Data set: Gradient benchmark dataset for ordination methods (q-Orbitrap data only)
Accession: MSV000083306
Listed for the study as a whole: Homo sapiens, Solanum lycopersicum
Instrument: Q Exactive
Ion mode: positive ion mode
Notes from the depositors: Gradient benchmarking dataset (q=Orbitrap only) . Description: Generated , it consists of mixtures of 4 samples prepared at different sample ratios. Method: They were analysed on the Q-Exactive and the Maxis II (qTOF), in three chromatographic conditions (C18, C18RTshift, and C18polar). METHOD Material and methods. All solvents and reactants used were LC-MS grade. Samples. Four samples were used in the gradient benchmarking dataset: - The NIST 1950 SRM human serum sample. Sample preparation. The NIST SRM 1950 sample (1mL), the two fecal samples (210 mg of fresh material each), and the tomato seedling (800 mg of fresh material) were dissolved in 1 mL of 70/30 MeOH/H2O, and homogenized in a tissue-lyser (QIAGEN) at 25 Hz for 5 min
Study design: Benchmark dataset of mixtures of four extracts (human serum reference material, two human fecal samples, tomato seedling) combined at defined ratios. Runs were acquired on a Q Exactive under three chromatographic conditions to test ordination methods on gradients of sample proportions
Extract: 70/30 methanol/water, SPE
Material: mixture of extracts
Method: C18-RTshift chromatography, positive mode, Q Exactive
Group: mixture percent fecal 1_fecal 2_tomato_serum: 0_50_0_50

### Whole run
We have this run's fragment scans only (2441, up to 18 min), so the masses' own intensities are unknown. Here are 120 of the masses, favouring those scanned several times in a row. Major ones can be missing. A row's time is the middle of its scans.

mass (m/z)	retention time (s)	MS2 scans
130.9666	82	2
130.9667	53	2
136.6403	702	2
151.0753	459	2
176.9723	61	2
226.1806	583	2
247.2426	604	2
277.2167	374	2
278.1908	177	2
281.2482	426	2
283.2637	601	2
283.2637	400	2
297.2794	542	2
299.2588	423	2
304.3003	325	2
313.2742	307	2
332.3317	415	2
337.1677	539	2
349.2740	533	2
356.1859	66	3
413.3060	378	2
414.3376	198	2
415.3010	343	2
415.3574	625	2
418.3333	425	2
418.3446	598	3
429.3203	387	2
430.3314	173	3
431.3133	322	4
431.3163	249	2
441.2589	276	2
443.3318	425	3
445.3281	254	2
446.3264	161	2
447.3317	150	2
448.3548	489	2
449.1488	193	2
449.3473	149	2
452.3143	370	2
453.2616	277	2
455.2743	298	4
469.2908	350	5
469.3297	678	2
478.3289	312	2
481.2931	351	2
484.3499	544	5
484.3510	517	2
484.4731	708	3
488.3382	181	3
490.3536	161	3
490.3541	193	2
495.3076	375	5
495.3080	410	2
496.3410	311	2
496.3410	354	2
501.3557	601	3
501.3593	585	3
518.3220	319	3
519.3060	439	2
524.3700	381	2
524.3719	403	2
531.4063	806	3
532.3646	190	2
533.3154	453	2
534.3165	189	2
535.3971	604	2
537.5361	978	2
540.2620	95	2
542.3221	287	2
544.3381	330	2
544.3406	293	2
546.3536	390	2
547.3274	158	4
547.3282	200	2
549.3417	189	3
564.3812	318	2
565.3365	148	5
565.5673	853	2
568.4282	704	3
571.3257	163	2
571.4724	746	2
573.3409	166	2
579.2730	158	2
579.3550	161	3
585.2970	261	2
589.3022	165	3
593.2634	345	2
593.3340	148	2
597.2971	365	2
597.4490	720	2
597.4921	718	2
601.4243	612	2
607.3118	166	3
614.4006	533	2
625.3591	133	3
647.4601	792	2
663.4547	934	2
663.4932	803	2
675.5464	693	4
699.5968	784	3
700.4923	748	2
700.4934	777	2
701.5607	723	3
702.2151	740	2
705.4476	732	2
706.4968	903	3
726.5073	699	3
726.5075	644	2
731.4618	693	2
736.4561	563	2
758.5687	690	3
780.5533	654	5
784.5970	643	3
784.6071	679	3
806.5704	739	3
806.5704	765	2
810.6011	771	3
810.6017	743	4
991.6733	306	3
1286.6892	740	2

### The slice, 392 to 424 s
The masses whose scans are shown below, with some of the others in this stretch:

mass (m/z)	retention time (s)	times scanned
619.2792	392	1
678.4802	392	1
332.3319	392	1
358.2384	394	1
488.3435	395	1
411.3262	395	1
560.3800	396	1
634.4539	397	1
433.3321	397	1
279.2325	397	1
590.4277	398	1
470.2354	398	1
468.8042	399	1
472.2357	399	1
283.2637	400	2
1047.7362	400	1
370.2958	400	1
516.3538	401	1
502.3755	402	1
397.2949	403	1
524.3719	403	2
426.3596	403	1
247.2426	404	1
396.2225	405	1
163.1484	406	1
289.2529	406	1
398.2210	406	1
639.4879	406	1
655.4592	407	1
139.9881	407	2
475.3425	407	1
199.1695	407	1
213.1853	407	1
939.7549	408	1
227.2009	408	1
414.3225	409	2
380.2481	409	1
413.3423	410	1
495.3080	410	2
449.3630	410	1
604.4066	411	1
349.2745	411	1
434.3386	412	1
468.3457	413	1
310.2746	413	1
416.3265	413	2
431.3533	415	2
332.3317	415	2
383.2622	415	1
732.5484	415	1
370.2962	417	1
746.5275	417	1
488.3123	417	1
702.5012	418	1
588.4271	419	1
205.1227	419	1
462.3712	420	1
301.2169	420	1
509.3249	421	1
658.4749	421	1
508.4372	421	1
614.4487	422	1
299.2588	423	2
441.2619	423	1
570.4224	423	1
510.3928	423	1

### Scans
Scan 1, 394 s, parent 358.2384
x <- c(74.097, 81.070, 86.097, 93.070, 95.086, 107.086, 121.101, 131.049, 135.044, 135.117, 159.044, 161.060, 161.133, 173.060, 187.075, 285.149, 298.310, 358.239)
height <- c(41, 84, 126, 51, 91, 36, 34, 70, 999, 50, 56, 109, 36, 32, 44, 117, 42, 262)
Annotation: Tentatively CC(C)CNC(=O)C=CCCCCCCC=Cc1ccc2c(c1)OCO2 or a related isomer (C22H31NO3, [M+H]+).
Peak assignments: 74.097: C4H12N+; 81.070: C6H9+; 86.097: C5H12N+; 93.070: C7H9+; 95.086: C7H11+; 131.049: C9H7O+; 135.044: C8H7O2+; 135.117: C10H15+; 159.044: C10H7O2+; 161.060: C10H9O2+; 187.075: C12H11O2+; 285.149: C18H21O3+ loss of C4H11N; 358.239: C22H32NO3+ (precursor)
Structure candidates for C22H31NO3 [M+H]+, most likely first: CC(C)CNC(=O)C=CCCCCCCC=Cc1ccc2c(c1)OCO2, p=0.26; 11-(1,3-benzodioxol-5-yl)-N-butan-2-ylundeca-2,10-dienamide, CCC(C)NC(=O)C=CCCCCCCC=Cc1ccc2c(c1)OCO2, p=0.03; none of these, p=0.71

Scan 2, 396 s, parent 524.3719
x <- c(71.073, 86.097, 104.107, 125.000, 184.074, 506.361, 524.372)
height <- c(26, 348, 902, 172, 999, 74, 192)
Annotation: LPC 18:0, C26H54NO7P, [M+H]+; lysophosphatidylcholine by its class-specific fragments.
Peak assignments: 86.097: C5H12N+; 104.107: C5H14NO+; 125.000: C2H6O4P+; 184.074: C5H15NO4P+; 506.361: C26H53NO6P+ loss of H2O; 524.372: C26H55NO7P+ (precursor)

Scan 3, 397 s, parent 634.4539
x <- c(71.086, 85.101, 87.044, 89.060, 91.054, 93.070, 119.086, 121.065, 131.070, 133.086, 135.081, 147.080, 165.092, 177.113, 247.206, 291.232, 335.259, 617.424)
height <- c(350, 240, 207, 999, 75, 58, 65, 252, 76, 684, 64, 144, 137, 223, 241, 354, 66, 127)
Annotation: Nonoxynol-9, C33H60O10, [M+NH4]+, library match (level 2). SMILES CCCCCCCCCc1ccc(OCCOCCOCCOCCOCCOCCOCCOCCOCCO)cc1. Compound class: Phenol ethers.
Peak assignments: 71.086: C5H11+ from *CCCCC; 85.101: C6H13+ from *CCCCCC; 87.044: C4H7O2+; 89.060: C4H9O2+ from *CCOCCO; 91.054: C7H7+ benzyl/tropylium; 93.070: C7H9+; 119.086: C9H11+; 121.065: C8H9O+; 131.070: C6H11O3+; 133.086: C6H13O3+ from *CCOCCOCCO; 135.081: C9H11O+; 147.080: C10H11O+; 165.092: C10H13O2+; 177.113: C8H17O4+ from *CCOCCOCCOCCO; 247.206: C17H27O+ from *CCOc1ccc(CCCCCCCCC)cc1; 291.232: C19H31O2+ from *CCOCCOc1ccc(CCCCCCCCC)cc1; 335.259: C21H35O3+ from *CCOCCOCCOc1ccc(CCCCCCCCC)cc1

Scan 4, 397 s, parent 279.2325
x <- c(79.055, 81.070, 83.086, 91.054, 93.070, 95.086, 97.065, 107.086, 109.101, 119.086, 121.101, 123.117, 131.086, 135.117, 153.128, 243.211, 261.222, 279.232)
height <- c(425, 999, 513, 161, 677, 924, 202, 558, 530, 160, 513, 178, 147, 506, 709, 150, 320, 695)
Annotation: The ion is C18H31O2+. Class: Fatty Acyls.
Peak assignments: 79.055: C6H7+; 81.070: C6H9+; 83.086: C6H11+; 91.054: C7H7+; 93.070: C7H9+; 95.086: C7H11+; 97.065: C6H9O+; 107.086: C8H11+; 109.101: C8H13+; 119.086: C9H11+; 123.117: C9H15+; 131.086: C10H11+; 135.117: C10H15+; 153.128: C10H17O+; 243.211: C18H27+ loss of 2 H2O; 261.222: C18H29O+ loss of H2O; 279.232: C18H31O2+ (precursor)

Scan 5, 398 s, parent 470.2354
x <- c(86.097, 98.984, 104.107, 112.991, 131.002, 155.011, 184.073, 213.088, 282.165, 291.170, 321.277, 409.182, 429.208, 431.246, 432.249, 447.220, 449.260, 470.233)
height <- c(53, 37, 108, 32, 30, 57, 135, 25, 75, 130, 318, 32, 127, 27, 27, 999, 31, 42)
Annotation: Small ions: 104.107 C5H14NO+, 86.097 C5H12N+. No formula scored well. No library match.

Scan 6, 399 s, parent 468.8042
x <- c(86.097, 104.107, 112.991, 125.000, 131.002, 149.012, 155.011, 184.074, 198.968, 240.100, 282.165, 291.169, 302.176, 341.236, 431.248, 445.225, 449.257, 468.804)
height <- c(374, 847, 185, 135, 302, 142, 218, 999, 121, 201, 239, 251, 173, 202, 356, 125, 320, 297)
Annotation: Small ions: 104.107 C5H14NO+, 86.097 C5H12N+. Commonly read as 104.107 (choline), though other structures fit. No formula scored well. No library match.

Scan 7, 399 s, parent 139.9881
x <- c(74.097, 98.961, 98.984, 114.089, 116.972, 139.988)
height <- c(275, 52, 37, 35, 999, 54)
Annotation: Likely inorganic or metal-containing ion.

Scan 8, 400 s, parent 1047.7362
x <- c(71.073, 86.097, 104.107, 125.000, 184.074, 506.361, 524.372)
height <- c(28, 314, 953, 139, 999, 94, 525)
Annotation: Comes out with scan 2, and the two masses fit one molecule, C26H54NO7P, as [M+H]+ there and [2M+H]+ here. So this ion is probably C52H109N2O14P2+.
Peak assignments: 86.097: C5H12N+; 104.107: C5H14NO+; 125.000: C2H6O4P+; 184.074: C5H15NO4P+; 506.361: C26H53NO6P+

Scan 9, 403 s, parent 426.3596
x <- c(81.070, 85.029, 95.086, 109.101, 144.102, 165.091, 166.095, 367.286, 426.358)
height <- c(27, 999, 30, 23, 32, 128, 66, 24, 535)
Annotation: Lipid: CAR 18:1 (C25H47NO4, [M+H]+). The chain is known only by its carbons and double bonds.
Peak assignments: 85.029: C4H5O2+; 165.091: C10H13O2+; 426.358: C25H48NO4+ (precursor)

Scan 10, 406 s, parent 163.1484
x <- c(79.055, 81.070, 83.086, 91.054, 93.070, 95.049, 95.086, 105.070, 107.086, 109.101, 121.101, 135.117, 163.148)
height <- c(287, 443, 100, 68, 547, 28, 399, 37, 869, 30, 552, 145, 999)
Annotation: The ion is C12H19+. May be an in-source fragment.
Peak assignments: 79.055: C6H7+ loss of C6H12; 81.070: C6H9+ loss of C6H10; 83.086: C6H11+ loss of C6H8; 91.054: C7H7+ loss of C5H12; 93.070: C7H9+ loss of C5H10; 95.086: C7H11+ loss of C5H8; 105.070: C8H9+ loss of C4H10; 107.086: C8H11+ loss of C4H8; 135.117: C10H15+ loss of C2H4; 163.148: C12H19+ (precursor)

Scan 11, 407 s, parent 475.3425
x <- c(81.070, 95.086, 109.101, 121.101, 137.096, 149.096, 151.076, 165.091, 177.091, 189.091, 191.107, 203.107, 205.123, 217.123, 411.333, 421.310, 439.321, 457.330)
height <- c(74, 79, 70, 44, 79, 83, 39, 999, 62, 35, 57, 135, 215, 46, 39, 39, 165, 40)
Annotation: The ion is C29H47O5+. Class: Prenol lipids.
Peak assignments: 81.070: C6H9+; 95.086: C7H11+; 109.101: C8H13+; 137.096: C9H13O+; 149.096: C10H13O+; 165.091: C10H13O2+; 177.091: C11H13O2+; 191.107: C12H15O2+; 203.107: C13H15O2+; 205.123: C13H17O2+; 217.123: C14H17O2+; 439.321: C29H43O3+ loss of 2 H2O; 457.330: C29H45O4+ loss of H2O

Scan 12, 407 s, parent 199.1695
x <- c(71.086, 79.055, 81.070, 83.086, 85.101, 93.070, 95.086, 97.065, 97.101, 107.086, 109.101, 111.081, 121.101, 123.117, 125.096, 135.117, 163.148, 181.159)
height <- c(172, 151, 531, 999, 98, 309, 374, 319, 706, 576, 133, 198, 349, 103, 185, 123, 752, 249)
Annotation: [M+H]+ of C12H22O2: 5-Dodecanolide, CCCCCCCC1CCCC(=O)O1, or an isomer much like it. Class: Lactones.
Peak assignments: 71.086: C5H11+; 79.055: C6H7+; 81.070: C6H9+; 83.086: C6H11+; 85.101: C6H13+; 93.070: C7H9+; 95.086: C7H11+; 97.065: C6H9O+; 97.101: C7H13+; 107.086: C8H11+; 109.101: C8H13+ loss of C4H10O2; 111.081: C7H11O+ loss of C5H12O; 123.117: C9H15+ loss of C3H8O2; 125.096: C8H13O+ loss of C4H10O; 135.117: C10H15+; 163.148: C12H19+ loss of 2 H2O; 181.159: C12H21O+ loss of H2O
Structure candidates for C12H22O2 [M+H]+, most likely first: 5-Dodecanolide, CCCCCCCC1CCCC(=O)O1, p=0.37; gamma-Dodecalactone, CCCCCCCCC1CCC(=O)O1, p=0.05; 7-Hexyloxepan-2-one, CCCCCCC1CCCCC(=O)O1, p=0.05; none of these, p=0.53

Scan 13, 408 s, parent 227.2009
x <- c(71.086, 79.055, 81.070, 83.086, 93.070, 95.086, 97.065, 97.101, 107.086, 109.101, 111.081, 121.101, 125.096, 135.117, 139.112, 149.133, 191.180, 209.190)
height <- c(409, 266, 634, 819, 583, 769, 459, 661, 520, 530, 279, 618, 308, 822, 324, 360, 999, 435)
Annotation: Ion C14H27O2+, likely [M+H]+ of C14H26O2; structure open.
Peak assignments: 71.086: C5H11+; 79.055: C6H7+; 81.070: C6H9+; 83.086: C6H11+; 93.070: C7H9+; 95.086: C7H11+; 97.065: C6H9O+; 97.101: C7H13+; 107.086: C8H11+; 109.101: C8H13+; 111.081: C7H11O+; 125.096: C8H13O+; 139.112: C9H15O+ loss of C5H12O; 149.133: C11H17+; 191.180: C14H23+ loss of 2 H2O; 209.190: C14H25O+ loss of H2O
Structure candidates, most likely first: delta-Tetradecalactone, CCCCCCCCCC1CCCC(=O)O1 as [M+H]+, p=0.14; gamma-Tetradecalactone, CCCCCCCCCCC1CCC(=O)O1 as [M+H]+, p=0.07; hydroxytetradecanoate, CCCCCCCCCCCC(O)CC(=O)O as [M+H-H2O]+, p=0.06; none of these, p=0.73

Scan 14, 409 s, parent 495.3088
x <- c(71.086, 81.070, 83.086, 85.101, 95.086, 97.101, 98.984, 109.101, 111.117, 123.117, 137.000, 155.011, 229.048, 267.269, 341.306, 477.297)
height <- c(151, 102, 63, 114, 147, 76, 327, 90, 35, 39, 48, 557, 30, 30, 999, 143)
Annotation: The ion is C24H48O8P+. Class: Glycerophospholipids.
Peak assignments: 71.086: C5H11+; 81.070: C6H9+; 83.086: C6H11+; 85.101: C6H13+; 95.086: C7H11+; 97.101: C7H13+; 98.984: H4O4P+; 109.101: C8H13+; 137.000: C3H6O4P+; 155.011: C3H8O5P+; 341.306: C21H41O3+; 477.297: C24H46O7P+ loss of H2O

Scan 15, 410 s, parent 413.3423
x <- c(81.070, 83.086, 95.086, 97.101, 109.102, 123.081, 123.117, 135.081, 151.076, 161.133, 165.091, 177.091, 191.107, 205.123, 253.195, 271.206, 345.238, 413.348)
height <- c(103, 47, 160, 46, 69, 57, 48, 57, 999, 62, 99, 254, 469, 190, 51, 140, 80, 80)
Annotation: Best ion formula, uncertain: C28H45O2+. Class: Prenol lipids.
Peak assignments: 81.070: C6H9+; 83.086: C6H11+; 95.086: C7H11+; 97.101: C7H13+; 109.102: C8H13+; 123.081: C8H11O+; 123.117: C9H15+; 135.081: C9H11O+; 151.076: C9H11O2+; 161.133: C12H17+; 165.091: C10H13O2+; 177.091: C11H13O2+; 191.107: C12H15O2+; 205.123: C13H17O2+; 253.195: C19H25+; 271.206: C19H27O+

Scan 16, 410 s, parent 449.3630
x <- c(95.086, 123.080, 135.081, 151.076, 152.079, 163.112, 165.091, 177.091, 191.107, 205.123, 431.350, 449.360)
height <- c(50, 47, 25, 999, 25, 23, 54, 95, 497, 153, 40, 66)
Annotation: The ion is C28H49O4+. Class: Prenol lipids.
Peak assignments: 95.086: C7H11+; 123.080: C8H11O+; 151.076: C9H11O2+; 165.091: C10H13O2+; 177.091: C11H13O2+; 191.107: C12H15O2+; 205.123: C13H17O2+; 449.360: C28H49O4+ (precursor)

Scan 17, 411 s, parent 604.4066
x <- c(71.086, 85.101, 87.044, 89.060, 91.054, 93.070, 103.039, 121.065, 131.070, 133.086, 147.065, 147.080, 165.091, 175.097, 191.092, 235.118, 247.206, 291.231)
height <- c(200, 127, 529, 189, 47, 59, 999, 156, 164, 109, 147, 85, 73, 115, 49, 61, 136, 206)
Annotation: Tentatively CCCCCCCCCc1ccc(OCCOCCOCCOCCOCCOCCOCCOCC(=O)O)cc1 or a related isomer (C31H54O10, [M+NH4]+). Class: Phenol ethers.
Peak assignments: 71.086: C5H11+; 85.101: C6H13+; 87.044: C4H7O2+; 89.060: C4H9O2+; 91.054: C7H7+; 93.070: C7H9+; 103.039: C4H7O3+; 121.065: C8H9O+; 131.070: C6H11O3+; 133.086: C6H13O3+; 147.065: C6H11O4+; 147.080: C10H11O+; 165.091: C10H13O2+; 175.097: C8H15O4+; 191.092: C8H15O5+; 235.118: C10H19O6+; 247.206: C17H27O+
Structure candidates for C31H54O10 [M+NH4]+, most likely first: CCCCCCCCCc1ccc(OCCOCCOCCOCCOCCOCCOCCOCC(=O)O)cc1, p=0.28; CCC(C)CCC(CC)c1ccc(OCCOCCOCCOCCOCCOCCOCCOCC(=O)O)cc1, p=0.05; CCCCCCC(C)(C)c1ccc(OCCOCCOCCOCCOCCOCCOCCOCC(=O)O)cc1 (in silico), p=0.03; none of these, p=0.64

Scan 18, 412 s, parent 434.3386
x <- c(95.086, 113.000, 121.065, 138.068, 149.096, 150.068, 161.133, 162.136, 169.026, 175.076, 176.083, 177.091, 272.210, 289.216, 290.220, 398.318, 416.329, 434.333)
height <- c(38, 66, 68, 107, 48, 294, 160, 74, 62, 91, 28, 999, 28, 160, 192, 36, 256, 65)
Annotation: Formula C25H43N3O3 ([M+H]+), rings plus double bonds: 6. No structure assigned.
Peak assignments: 121.065: C8H9O+; 138.068: C8H10O2+•; 149.096: C10H13O+; 150.068: C9H10O2+•; 161.133: C12H17+; 175.076: C11H11O2+; 177.091: C11H13O2+; 289.216: C19H29O2+; 416.329: C25H42N3O2+ loss of H2O

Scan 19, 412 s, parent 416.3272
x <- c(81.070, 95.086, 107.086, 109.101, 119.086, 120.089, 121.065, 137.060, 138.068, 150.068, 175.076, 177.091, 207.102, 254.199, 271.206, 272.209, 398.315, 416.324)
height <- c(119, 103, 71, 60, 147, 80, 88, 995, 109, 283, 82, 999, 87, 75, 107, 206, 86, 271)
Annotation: Comes out with scan 18, and together they fit one molecule, C25H43N3O3, as [M+H]+ there and [M+H-H2O]+ here. Going by this scan only: Formula candidates: C25H42N3O2+ 0.81. The first would be C25H41N3O2 as [M+H]+. Under C25H42N3O2+: assigned product ions: 271.206 C19H27O+, 177.091 C11H13O2+, 175.076 C11H11O2+, 137.060 C8H9O2+, 121.065 C8H9O+, 119.086 C9H11+, 109.101 C8H13+, 107.086 C8H11+, 95.086 C7H11+, 81.070 C6H9+. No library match.

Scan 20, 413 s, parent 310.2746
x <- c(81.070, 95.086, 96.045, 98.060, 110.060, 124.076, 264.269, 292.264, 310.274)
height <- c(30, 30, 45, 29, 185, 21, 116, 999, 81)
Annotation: The ion is C19H36NO2+.
Peak assignments: 96.045: C5H6NO+; 110.060: C6H8NO+; 264.269: C18H34N+ loss of CH2O2; 292.264: C19H34NO+ loss of H2O; 310.274: C19H36NO2+ (precursor)

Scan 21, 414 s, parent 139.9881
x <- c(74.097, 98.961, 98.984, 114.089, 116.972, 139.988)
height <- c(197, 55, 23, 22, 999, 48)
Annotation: Likely inorganic or metal-containing ion.

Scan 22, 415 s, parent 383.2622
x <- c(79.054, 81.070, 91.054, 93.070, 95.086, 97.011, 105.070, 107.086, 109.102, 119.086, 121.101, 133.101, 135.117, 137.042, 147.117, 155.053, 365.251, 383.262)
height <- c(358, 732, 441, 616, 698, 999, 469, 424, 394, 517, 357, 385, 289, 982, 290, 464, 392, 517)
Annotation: Best ion formula, uncertain: C22H39O3S+.
Peak assignments: 79.054: C6H7+; 81.070: C6H9+; 91.054: C7H7+; 93.070: C7H9+; 95.086: C7H11+; 97.011: C5H5S+; 105.070: C8H9+; 107.086: C8H11+; 109.102: C8H13+; 119.086: C9H11+; 133.101: C10H13+; 135.117: C10H15+; 137.042: C8H9S+; 147.117: C11H15+; 155.053: C8H11OS+; 365.251: C22H37O2S+ loss of H2O; 383.262: C22H39O3S+ (precursor)

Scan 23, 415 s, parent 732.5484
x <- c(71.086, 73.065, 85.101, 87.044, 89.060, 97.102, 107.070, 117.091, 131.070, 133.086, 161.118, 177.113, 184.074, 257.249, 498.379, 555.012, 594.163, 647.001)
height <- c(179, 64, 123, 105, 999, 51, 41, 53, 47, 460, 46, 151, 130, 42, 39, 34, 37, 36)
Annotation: Tentatively CCCCCCCCCCCCOCCOCCOCCOCCOCCOCCOCCOCCOCCOCCOCCOCCO or a related isomer (C36H74O13, [M+NH4]+). Class: Organooxygen compounds.
Peak assignments: 71.086: C5H11+; 73.065: C4H9O+; 85.101: C6H13+; 87.044: C4H7O2+; 89.060: C4H9O2+; 97.102: C7H13+; 107.070: C4H11O3+; 117.091: C6H13O2+; 131.070: C6H11O3+; 133.086: C6H13O3+; 161.118: C8H17O3+; 177.113: C8H17O4+

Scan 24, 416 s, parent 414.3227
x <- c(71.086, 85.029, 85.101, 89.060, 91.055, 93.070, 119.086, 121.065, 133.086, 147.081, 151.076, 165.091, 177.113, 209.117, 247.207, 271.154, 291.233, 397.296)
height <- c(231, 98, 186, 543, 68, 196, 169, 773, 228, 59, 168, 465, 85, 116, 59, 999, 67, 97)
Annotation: Ion C23H44NO5+, likely [M+NH4]+ of C23H40O5; structure open.
Peak assignments: 71.086: C5H11+; 85.029: C4H5O2+; 85.101: C6H13+; 91.055: C7H7+; 93.070: C7H9+; 119.086: C9H11+; 121.065: C8H9O+; 147.081: C10H11O+; 151.076: C9H11O2+; 165.091: C10H13O2+; 209.117: C12H17O3+; 271.154: C14H23O5+; 397.296: C23H41O5+ loss of NH3

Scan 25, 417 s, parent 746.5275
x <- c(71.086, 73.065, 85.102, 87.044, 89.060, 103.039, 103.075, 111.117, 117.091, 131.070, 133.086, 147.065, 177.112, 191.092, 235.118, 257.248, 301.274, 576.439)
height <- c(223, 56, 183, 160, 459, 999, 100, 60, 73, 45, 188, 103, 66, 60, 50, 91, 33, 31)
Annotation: Ion C36H76NO14+, likely [M+NH4]+ of C36H72O14; structure open. Class: Carboxylic acids and derivatives.
Peak assignments: 71.086: C5H11+; 73.065: C4H9O+; 85.102: C6H13+; 87.044: C4H7O2+; 89.060: C4H9O2+; 103.039: C4H7O3+; 103.075: C5H11O2+; 111.117: C8H15+; 117.091: C6H13O2+; 131.070: C6H11O3+; 133.086: C6H13O3+; 147.065: C6H11O4+; 177.112: C8H17O4+; 191.092: C8H15O5+; 235.118: C10H19O6+; 257.248: C16H33O2+
Structure candidates for C36H72O14 [M+NH4]+, most likely first: CCCCCCCCCCCCOCCOCCOCCOCCOCCOCCOCCOCCOCCOCCOCCOCC(=O)O, p=0.49; CCCCCCCCCCCCOCCOCCOC(=O)COCCOCCOCCOCCOCCOCCOCCOCCOCCO (in silico), p=0.04; none of these, p=0.47

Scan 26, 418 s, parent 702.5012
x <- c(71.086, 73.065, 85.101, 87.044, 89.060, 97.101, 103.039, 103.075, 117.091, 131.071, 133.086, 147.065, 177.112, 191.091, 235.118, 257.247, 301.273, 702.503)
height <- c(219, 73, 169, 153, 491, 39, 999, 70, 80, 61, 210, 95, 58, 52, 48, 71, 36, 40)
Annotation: Ion C34H72NO13+, likely [M+NH4]+ of C34H68O13; structure open. Class: Carboxylic acids and derivatives.
Peak assignments: 71.086: C5H11+; 73.065: C4H9O+; 85.101: C6H13+; 87.044: C4H7O2+; 89.060: C4H9O2+; 103.039: C4H7O3+; 103.075: C5H11O2+; 117.091: C6H13O2+; 131.071: C6H11O3+; 133.086: C6H13O3+; 147.065: C6H11O4+; 177.112: C8H17O4+; 191.091: C8H15O5+; 235.118: C10H19O6+; 257.247: C16H33O2+; 702.503: C34H72NO13+ (precursor)

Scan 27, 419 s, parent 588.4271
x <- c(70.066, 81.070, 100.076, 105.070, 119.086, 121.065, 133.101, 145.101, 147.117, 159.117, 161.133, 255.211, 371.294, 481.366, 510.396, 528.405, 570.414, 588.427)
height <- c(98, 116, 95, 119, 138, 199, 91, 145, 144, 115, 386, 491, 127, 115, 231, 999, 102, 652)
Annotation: The ion is C35H58NO6+. Class: Steroids and steroid derivatives.
Peak assignments: 70.066: C4H8N+; 81.070: C6H9+; 100.076: C5H10NO+; 105.070: C8H9+; 119.086: C9H11+; 121.065: C8H9O+; 133.101: C10H13+; 145.101: C11H13+; 147.117: C11H15+; 159.117: C12H15+; 161.133: C12H17+; 255.211: C19H27+; 371.294: C25H39O2+; 510.396: C33H52NO3+ loss of C2H6O3; 528.405: C33H54NO4+ loss of C2H4O2; 570.414: C35H56NO5+ loss of H2O; 588.427: C35H58NO6+ (precursor)

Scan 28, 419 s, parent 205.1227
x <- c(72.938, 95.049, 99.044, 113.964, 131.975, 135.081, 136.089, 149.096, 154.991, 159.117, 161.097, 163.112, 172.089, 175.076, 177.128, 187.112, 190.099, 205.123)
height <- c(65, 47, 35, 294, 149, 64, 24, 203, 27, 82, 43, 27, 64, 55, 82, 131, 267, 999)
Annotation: Ion C13H17O2+, likely [M+H]+ of C13H16O2; structure open.
Peak assignments: 95.049: C6H7O+; 99.044: C5H7O2+; 135.081: C9H11O+ loss of C4H6O; 149.096: C10H13O+ loss of C3H4O; 159.117: C12H15+ loss of CH2O2; 161.097: C11H13O+ loss of C2H4O; 163.112: C11H15O+ loss of C2H2O; 172.089: C12H12O+•; 175.076: C11H11O2+ loss of C2H6; 177.128: C12H17O+ loss of CO; 187.112: C13H15O+ loss of H2O; 190.099: C12H14O2+•; 205.123: C13H17O2+ (precursor)
Structure candidates for C13H16O2 [M+H]+, most likely first: 2,5,7,8-tetramethyl-2H-chromen-6-ol, Cc1c(C)c2c(c(C)c1O)C=CC(C)O2, p=0.26; 2,2,3,5,6-pentamethyl-1-benzofuran-4-one, CC1=C(C)C(=O)C2=C(C)C(C)(C)OC2=C1, p=0.04; none of these, p=0.70

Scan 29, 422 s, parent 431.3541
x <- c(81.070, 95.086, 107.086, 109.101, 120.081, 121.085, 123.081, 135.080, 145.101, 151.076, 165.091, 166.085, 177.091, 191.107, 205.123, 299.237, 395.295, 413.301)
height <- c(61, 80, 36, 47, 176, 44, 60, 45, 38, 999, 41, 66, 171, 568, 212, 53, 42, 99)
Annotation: Small ions: 151.076 C9H11O2+, 123.081 C8H11O+, 120.081 C8H10N+, 95.086 C7H11+, 81.070 C6H9+. Commonly read as 120.081 (phenylalanine immonium), though other structures fit. Formula candidates: C28H47O3+ 0.27. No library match.

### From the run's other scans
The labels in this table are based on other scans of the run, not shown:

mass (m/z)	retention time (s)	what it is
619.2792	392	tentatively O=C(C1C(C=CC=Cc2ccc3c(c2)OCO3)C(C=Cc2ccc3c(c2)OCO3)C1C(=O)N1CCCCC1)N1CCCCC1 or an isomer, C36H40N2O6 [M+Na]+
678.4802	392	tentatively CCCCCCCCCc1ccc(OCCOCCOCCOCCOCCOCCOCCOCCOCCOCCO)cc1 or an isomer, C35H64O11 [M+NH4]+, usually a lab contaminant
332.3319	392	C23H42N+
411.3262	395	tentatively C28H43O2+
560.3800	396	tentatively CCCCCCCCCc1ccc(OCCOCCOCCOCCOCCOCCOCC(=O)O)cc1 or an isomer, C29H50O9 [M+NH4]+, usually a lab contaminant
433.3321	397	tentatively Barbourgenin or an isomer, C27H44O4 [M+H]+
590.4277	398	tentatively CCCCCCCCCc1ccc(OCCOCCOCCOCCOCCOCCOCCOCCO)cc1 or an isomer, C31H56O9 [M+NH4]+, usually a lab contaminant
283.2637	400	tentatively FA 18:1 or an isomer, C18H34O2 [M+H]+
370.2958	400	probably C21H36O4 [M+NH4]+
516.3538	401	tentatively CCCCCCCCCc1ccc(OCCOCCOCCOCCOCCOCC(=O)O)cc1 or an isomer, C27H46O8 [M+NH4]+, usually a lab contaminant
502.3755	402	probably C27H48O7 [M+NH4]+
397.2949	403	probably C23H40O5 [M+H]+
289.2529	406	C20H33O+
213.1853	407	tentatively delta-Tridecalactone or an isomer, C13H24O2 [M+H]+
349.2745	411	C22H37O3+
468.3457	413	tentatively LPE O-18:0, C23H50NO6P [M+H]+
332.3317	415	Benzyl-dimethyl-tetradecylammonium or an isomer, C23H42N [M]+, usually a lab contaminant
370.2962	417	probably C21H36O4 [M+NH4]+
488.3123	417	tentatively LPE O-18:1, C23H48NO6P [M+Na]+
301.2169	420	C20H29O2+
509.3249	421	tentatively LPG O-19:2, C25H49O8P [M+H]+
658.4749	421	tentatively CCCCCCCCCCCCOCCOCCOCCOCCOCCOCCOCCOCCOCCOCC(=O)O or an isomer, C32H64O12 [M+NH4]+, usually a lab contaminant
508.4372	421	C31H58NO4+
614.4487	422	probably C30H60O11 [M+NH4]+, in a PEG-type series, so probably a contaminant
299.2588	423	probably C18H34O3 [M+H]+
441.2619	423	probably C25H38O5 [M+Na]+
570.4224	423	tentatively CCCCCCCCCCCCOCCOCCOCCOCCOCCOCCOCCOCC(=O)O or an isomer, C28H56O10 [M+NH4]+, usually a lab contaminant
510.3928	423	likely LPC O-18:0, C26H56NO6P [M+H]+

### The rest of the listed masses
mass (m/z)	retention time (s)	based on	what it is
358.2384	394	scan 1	tentatively CC(C)CNC(=O)C=CCCCCCCC=Cc1ccc2c(c1)OCO2 or an isomer, C22H31NO3 [M+H]+
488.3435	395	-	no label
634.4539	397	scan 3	putatively Nonoxynol-9, C33H60O10 [M+NH4]+, usually a lab contaminant
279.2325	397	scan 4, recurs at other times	C18H31O2+ (perhaps background, or a peak's tail)
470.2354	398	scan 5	no label
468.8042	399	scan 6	no label
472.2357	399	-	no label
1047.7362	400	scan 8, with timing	probably [2M+H]+ of the molecule that gives 524.3719 (LPC 18:0)
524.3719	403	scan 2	LPC 18:0, C26H54NO7P [M+H]+
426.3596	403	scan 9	CAR 18:1, C25H47NO4 [M+H]+
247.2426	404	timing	probably [M+H-2H2O]+ of the molecule that gives 283.2637 (tentatively FA 18:1 or an isomer)
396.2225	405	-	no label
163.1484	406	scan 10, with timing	probably [M+H-2H2O]+ of the molecule that gives 199.1695 (5-Dodecanolide or an isomer)
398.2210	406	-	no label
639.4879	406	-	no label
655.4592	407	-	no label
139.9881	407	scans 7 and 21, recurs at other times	probably an inorganic or metal-containing ion (perhaps background, or a peak's tail)
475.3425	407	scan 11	C29H47O5+
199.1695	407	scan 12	5-Dodecanolide or an isomer, C12H22O2 [M+H]+
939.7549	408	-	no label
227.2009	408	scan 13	probably C14H26O2 [M+H]+
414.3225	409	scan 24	probably C23H40O5 [M+NH4]+
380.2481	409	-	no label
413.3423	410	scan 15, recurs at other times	tentatively C28H45O2+ (perhaps background, or a peak's tail)
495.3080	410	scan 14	C24H48O8P+
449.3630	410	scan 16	C28H49O4+
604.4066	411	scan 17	tentatively CCCCCCCCCc1ccc(OCCOCCOCCOCCOCCOCCOCCOCC(=O)O)cc1 or an isomer, C31H54O10 [M+NH4]+, usually a lab contaminant
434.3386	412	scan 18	probably C25H43N3O3 [M+H]+
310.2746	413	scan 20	C19H36NO2+
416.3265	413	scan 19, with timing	probably [M+H-H2O]+ of the molecule that gives 434.3386 (C25H43N3O3)
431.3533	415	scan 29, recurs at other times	no label (perhaps background, or a peak's tail)
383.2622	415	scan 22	tentatively C22H39O3S+
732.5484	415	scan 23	tentatively CCCCCCCCCCCCOCCOCCOCCOCCOCCOCCOCCOCCOCCOCCOCCOCCO or an isomer, C36H74O13 [M+NH4]+, usually a lab contaminant
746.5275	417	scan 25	probably C36H72O14 [M+NH4]+, in a PEG-type series, so probably a contaminant
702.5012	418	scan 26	probably C34H68O13 [M+NH4]+, in a PEG-type series, so probably a contaminant
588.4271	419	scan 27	C35H58NO6+
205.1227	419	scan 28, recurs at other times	probably C13H16O2 [M+H]+ (perhaps background, or a peak's tail)
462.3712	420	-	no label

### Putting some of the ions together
- At 400 s, 2 masses probably come from one molecule, tentatively FA 18:1 or an isomer (C18H34O2): 283.2637 [M+H]+ and 247.2426 [M+H-2H2O]+.
- At 403 s, 2 masses probably come from one molecule, LPC 18:0 (C26H54NO7P): 524.3719 [M+H]+ and 1047.7362 [2M+H]+.
- At 407 s, 2 masses probably come from one molecule, 5-Dodecanolide or an isomer (C12H22O2): 199.1695 [M+H]+ and 163.1484 [M+H-2H2O]+.
- At 412 s, 2 masses probably come from one molecule, C25H43N3O3: 434.3386 [M+H]+ and 416.3265 [M+H-H2O]+.